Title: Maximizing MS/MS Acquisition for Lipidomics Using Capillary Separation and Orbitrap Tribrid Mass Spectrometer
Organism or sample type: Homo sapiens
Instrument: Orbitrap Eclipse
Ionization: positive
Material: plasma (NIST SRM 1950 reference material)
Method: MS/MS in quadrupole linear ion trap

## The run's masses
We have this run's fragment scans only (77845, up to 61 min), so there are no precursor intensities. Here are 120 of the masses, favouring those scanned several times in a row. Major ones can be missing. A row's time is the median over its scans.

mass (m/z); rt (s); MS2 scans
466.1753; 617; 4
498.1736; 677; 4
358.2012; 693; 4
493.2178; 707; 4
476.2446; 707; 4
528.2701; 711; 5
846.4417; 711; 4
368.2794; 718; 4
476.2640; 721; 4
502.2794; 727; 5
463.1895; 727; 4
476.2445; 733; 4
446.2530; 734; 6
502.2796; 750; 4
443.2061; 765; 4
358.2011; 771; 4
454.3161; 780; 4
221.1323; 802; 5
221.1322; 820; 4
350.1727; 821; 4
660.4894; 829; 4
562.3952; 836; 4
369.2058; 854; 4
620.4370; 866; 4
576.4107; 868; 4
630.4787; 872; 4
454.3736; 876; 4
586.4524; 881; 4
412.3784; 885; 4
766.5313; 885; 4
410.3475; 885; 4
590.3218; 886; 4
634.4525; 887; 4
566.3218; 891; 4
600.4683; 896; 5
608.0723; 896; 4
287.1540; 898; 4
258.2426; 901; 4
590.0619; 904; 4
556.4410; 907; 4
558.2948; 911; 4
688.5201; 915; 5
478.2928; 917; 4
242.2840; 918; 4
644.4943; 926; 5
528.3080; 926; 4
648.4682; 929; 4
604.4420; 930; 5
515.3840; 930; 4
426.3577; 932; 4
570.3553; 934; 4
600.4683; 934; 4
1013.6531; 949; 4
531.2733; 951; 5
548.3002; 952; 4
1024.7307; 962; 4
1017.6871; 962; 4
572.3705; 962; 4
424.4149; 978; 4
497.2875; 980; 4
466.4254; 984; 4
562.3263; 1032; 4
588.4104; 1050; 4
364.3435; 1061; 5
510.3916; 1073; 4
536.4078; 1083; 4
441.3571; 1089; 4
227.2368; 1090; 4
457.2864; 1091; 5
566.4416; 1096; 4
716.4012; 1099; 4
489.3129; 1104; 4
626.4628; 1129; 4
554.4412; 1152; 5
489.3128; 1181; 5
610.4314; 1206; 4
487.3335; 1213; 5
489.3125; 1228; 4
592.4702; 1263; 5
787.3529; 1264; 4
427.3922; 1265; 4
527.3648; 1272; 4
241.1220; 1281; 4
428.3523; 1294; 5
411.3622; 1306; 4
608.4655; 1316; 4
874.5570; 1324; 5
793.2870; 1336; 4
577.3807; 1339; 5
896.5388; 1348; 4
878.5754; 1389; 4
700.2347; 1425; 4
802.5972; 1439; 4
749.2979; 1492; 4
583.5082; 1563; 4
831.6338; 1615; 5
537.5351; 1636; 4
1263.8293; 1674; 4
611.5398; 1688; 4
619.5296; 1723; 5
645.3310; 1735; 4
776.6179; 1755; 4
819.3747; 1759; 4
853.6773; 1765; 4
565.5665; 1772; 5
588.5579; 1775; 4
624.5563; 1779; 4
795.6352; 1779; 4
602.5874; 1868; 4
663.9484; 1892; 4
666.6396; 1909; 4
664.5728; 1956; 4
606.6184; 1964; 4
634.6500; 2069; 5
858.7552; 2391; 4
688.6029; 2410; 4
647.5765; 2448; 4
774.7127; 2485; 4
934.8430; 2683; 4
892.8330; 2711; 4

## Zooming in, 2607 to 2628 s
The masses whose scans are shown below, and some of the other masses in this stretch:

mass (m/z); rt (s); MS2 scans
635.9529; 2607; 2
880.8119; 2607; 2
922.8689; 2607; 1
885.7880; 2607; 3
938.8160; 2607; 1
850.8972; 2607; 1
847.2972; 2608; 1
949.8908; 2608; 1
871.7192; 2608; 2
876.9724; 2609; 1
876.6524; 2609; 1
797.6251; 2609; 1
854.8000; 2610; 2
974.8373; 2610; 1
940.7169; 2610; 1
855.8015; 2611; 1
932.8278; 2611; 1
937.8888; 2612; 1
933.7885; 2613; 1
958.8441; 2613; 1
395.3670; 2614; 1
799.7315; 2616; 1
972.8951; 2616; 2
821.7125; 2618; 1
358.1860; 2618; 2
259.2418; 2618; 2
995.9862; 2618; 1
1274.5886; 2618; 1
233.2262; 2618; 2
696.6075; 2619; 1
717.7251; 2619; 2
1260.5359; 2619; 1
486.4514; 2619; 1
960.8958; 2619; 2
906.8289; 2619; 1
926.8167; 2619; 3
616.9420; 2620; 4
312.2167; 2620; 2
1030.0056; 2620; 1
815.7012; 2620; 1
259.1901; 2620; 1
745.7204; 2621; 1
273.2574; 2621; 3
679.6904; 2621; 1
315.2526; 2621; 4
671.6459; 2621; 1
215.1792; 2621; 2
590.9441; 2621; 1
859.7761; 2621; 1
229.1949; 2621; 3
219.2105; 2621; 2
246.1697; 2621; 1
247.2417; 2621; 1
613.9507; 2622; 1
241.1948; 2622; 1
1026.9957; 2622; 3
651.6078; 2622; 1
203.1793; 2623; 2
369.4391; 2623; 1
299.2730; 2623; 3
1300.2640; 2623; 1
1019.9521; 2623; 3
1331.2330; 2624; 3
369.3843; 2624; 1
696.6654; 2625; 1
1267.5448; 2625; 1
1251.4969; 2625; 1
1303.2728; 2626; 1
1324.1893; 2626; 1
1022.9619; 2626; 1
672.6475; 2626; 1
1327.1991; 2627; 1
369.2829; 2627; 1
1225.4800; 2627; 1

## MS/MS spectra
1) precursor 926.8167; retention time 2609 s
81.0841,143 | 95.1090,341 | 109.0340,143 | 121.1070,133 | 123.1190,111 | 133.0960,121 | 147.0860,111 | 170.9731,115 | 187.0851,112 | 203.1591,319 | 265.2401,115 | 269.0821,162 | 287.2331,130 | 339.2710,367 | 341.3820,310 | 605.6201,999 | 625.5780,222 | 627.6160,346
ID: Ion formula C59H108NO6+; adduct and structure open.

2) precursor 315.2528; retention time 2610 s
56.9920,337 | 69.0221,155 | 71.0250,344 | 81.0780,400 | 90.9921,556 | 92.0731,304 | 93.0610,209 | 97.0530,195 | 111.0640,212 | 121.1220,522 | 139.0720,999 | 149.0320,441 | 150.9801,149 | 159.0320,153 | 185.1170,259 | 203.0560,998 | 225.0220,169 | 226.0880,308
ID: Best ion formula, uncertain: C18H35O4+. Much of the strong signal is not assigned to this ion.

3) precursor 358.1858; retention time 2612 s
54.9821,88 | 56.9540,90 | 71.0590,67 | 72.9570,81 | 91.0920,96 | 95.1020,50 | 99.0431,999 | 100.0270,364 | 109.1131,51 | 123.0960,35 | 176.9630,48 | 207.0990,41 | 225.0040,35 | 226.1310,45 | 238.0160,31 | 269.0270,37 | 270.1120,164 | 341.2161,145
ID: Best ion formula, uncertain: C17H28NO7+.
Assigned peaks: 99.0431 = C5H7O2+ | 270.1120 = C16H16NO3+

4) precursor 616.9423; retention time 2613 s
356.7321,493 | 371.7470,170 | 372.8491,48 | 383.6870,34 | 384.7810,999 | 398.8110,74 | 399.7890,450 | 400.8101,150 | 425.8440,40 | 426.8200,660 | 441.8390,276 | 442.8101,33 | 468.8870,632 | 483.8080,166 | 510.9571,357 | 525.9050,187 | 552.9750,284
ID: Reads as inorganic or metal-containing ion.

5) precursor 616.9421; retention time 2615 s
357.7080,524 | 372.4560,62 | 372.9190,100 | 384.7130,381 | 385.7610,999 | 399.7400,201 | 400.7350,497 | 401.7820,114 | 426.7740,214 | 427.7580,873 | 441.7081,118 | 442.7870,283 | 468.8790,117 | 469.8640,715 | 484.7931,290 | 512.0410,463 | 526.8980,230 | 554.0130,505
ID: Reads as inorganic or metal-containing ion.

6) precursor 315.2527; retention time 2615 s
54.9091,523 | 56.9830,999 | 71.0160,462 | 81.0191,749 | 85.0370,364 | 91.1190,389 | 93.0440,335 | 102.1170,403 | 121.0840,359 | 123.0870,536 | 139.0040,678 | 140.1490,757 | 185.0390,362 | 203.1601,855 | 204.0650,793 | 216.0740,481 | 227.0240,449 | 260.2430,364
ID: Ion formula C18H35O4+; adduct and structure open. This scan alone may not settle the call. Much of the strong signal is not assigned to this ion.

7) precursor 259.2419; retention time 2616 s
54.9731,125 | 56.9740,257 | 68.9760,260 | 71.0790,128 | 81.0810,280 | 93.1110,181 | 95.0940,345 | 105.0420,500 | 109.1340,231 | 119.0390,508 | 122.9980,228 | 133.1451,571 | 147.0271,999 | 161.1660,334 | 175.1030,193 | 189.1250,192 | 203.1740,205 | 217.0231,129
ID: Ion formula C19H31+; adduct and structure open. This scan alone may not settle the call. Much of the strong signal is not assigned to this ion.

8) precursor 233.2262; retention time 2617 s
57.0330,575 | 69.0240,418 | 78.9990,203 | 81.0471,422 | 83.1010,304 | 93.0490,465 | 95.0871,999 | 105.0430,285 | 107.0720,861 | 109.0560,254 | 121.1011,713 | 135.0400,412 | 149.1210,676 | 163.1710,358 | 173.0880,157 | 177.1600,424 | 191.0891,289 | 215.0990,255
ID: Unknown.

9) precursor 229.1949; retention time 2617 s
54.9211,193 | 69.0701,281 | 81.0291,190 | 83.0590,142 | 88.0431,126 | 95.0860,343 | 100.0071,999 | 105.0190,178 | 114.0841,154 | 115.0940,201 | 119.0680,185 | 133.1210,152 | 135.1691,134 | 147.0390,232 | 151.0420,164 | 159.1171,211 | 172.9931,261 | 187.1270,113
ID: Best ion formula, uncertain: C17H25+.

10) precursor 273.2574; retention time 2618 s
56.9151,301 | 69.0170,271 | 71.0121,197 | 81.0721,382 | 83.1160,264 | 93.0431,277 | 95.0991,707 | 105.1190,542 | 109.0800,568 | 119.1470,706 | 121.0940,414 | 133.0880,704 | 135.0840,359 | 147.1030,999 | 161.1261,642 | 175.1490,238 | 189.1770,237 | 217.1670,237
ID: Ion formula C20H33+; adduct and structure open. This scan alone may not settle the call. Much of the strong signal is not assigned to this ion.

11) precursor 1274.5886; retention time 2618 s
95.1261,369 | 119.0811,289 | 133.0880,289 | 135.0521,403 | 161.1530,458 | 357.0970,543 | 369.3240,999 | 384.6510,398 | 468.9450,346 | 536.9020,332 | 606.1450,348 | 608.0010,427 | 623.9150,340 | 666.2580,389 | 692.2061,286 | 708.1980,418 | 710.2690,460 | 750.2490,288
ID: No annotation.

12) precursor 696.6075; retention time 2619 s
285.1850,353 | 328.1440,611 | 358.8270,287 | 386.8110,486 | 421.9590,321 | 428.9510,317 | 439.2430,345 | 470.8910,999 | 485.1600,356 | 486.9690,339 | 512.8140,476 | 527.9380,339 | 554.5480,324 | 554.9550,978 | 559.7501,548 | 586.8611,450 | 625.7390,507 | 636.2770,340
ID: Reads as inorganic or metal-containing ion.

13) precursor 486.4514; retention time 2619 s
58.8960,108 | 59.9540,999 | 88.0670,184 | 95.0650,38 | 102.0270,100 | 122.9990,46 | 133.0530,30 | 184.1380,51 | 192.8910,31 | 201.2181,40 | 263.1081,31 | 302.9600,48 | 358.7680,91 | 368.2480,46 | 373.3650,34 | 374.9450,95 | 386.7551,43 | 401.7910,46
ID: Best ion formula, uncertain: C29H60NO4+. Much of the strong signal is not assigned to this ion.

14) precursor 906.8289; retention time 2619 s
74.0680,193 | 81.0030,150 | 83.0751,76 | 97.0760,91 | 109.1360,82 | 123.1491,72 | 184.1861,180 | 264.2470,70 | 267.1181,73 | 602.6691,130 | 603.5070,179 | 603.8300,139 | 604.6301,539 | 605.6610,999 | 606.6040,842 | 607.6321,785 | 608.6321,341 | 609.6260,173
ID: No confident match or formula.

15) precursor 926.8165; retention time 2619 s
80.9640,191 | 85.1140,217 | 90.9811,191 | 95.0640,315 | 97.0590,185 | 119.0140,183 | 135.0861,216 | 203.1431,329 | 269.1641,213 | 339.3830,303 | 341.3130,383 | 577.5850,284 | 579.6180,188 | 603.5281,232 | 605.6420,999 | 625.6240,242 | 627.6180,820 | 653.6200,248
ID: Ion formula C59H108NO6+; adduct and structure open.

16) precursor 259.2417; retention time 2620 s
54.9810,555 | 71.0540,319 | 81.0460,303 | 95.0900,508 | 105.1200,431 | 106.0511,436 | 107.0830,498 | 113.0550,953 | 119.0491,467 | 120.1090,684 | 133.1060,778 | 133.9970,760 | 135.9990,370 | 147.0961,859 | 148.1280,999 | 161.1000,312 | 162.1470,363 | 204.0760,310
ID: Ion formula C19H31+; adduct and structure open. This scan alone may not settle the call. Much of the strong signal is not assigned to this ion.

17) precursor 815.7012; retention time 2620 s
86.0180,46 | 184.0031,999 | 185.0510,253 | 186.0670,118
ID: Best ion formula, uncertain: C47H96N2O6P+.

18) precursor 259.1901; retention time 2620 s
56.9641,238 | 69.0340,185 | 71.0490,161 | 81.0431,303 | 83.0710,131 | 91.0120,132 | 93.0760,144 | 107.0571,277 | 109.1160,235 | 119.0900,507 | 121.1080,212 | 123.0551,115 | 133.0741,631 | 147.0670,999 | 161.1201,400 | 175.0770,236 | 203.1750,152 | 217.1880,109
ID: Unknown.

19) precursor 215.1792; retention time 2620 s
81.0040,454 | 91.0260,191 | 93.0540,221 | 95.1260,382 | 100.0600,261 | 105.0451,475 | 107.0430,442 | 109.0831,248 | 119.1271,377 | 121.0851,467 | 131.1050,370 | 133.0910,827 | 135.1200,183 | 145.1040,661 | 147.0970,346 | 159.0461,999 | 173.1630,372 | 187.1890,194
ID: Unassigned.

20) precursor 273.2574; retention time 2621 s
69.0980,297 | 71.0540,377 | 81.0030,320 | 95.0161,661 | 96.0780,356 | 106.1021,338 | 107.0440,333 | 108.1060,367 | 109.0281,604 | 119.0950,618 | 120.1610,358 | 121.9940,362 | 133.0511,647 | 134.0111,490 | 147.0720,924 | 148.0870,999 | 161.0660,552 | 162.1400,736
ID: Ion formula C20H33+; adduct and structure open. This scan alone may not settle the call. Much of the strong signal is not assigned to this ion.

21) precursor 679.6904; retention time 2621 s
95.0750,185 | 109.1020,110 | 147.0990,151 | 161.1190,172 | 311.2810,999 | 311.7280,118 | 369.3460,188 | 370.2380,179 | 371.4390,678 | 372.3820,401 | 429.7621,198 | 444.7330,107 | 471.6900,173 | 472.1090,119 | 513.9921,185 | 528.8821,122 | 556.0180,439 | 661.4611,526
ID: Unassigned.

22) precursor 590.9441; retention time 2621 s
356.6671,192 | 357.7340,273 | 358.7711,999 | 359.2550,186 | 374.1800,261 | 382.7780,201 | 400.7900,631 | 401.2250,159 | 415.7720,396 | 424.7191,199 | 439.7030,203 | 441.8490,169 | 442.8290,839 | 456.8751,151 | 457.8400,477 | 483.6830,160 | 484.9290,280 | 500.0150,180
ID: Reads as inorganic or metal-containing ion.

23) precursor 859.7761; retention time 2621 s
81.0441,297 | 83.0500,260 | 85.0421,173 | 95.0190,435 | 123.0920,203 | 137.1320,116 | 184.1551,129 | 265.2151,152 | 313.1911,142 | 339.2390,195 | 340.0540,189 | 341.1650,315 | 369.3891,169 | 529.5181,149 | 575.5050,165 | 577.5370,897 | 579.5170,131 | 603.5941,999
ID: Best ion formula, uncertain: C55H103O6+. This ion alone may not settle the call.

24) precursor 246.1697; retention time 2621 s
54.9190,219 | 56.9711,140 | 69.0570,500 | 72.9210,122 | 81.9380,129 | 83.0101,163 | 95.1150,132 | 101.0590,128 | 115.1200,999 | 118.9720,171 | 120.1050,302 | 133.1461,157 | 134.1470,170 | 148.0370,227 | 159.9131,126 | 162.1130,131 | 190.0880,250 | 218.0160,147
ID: Best ion formula, uncertain: C12H24NO4+. This scan alone may not settle the call. Much of the strong signal is not assigned to this ion.

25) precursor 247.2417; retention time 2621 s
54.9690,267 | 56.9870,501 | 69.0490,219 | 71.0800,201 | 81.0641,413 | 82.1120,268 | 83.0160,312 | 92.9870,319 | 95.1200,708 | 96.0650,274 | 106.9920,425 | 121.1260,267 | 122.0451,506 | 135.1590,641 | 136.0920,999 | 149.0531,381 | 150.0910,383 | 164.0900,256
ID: No annotation.

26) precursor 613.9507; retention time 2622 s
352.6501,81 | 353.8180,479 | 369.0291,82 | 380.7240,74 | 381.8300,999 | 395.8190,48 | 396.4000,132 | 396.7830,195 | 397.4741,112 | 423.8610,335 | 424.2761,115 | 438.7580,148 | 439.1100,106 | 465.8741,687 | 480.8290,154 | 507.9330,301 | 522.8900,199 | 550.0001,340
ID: Reads as inorganic or metal-containing ion.

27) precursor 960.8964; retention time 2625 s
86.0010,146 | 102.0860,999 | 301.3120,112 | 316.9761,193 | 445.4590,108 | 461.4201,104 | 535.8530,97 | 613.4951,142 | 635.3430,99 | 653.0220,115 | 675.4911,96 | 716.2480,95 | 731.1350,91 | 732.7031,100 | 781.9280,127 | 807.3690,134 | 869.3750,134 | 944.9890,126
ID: Best ion formula, uncertain: C61H118NO6+. Much of the strong signal is not assigned to this ion.

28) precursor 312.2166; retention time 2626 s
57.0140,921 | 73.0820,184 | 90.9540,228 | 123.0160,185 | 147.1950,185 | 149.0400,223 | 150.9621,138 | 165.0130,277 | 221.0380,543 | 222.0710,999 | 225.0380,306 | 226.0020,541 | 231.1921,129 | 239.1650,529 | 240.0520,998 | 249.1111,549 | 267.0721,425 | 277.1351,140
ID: Best ion formula, uncertain: C17H30NO4+. This ion alone may not settle the call. Much of the strong signal is not assigned to this ion.

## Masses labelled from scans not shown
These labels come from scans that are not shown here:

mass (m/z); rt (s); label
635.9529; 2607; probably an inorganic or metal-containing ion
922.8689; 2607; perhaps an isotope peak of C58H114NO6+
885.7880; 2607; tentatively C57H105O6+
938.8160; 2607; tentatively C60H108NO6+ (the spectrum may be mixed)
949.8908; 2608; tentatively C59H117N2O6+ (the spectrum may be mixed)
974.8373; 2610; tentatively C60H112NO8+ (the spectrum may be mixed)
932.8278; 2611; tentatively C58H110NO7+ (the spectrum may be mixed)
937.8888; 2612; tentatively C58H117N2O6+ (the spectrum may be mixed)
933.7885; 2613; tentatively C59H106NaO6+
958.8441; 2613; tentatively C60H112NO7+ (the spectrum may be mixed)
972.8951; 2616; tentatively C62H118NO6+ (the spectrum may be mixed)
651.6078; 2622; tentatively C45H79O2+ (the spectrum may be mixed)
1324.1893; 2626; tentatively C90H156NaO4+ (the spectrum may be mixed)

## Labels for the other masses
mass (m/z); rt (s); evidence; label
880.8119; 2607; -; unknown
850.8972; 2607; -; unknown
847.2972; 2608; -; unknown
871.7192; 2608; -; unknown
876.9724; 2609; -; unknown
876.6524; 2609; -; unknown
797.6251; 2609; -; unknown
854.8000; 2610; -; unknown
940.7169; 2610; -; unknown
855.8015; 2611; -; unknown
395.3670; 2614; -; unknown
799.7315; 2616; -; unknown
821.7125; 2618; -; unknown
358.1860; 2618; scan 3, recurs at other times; tentatively C17H28NO7+ (perhaps background, or a peak's tail)
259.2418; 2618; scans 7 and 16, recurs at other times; probably C19H31+ (the spectrum may be mixed) (perhaps background, or a peak's tail)
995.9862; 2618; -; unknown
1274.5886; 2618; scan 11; unknown
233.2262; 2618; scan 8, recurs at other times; unknown (perhaps background, or a peak's tail)
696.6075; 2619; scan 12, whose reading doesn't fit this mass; unknown
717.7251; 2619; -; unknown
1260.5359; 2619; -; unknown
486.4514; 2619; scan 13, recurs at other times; tentatively C29H60NO4+ (the spectrum may be mixed) (perhaps background, or a peak's tail)
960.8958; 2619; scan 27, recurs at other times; tentatively C61H118NO6+ (the spectrum may be mixed) (perhaps background, or a peak's tail)
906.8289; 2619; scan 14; unknown
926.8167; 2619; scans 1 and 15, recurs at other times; probably C59H108NO6+ (perhaps background, or a peak's tail)
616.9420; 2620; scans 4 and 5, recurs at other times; probably an inorganic or metal-containing ion (perhaps background, or a peak's tail)
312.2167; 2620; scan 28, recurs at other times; tentatively C17H30NO4+ (the spectrum may be mixed) (perhaps background, or a peak's tail)
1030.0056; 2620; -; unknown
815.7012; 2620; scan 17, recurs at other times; tentatively C47H96N2O6P+ (perhaps background, or a peak's tail)
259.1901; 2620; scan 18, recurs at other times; unknown (perhaps background, or a peak's tail)
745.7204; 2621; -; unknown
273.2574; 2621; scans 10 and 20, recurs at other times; probably C20H33+ (the spectrum may be mixed) (perhaps background, or a peak's tail)
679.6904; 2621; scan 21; unknown
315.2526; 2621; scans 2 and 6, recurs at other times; tentatively C18H35O4+ (the spectrum may be mixed) (perhaps background, or a peak's tail)
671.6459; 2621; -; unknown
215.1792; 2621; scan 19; unknown
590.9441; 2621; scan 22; probably an inorganic or metal-containing ion
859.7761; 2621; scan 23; tentatively C55H103O6+
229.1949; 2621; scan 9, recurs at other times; tentatively C17H25+ (perhaps background, or a peak's tail)
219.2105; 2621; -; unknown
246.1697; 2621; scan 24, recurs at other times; tentatively C12H24NO4+ (the spectrum may be mixed) (perhaps background, or a peak's tail)
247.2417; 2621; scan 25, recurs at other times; unknown (perhaps background, or a peak's tail)
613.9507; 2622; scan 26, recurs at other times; probably an inorganic or metal-containing ion (perhaps background, or a peak's tail)
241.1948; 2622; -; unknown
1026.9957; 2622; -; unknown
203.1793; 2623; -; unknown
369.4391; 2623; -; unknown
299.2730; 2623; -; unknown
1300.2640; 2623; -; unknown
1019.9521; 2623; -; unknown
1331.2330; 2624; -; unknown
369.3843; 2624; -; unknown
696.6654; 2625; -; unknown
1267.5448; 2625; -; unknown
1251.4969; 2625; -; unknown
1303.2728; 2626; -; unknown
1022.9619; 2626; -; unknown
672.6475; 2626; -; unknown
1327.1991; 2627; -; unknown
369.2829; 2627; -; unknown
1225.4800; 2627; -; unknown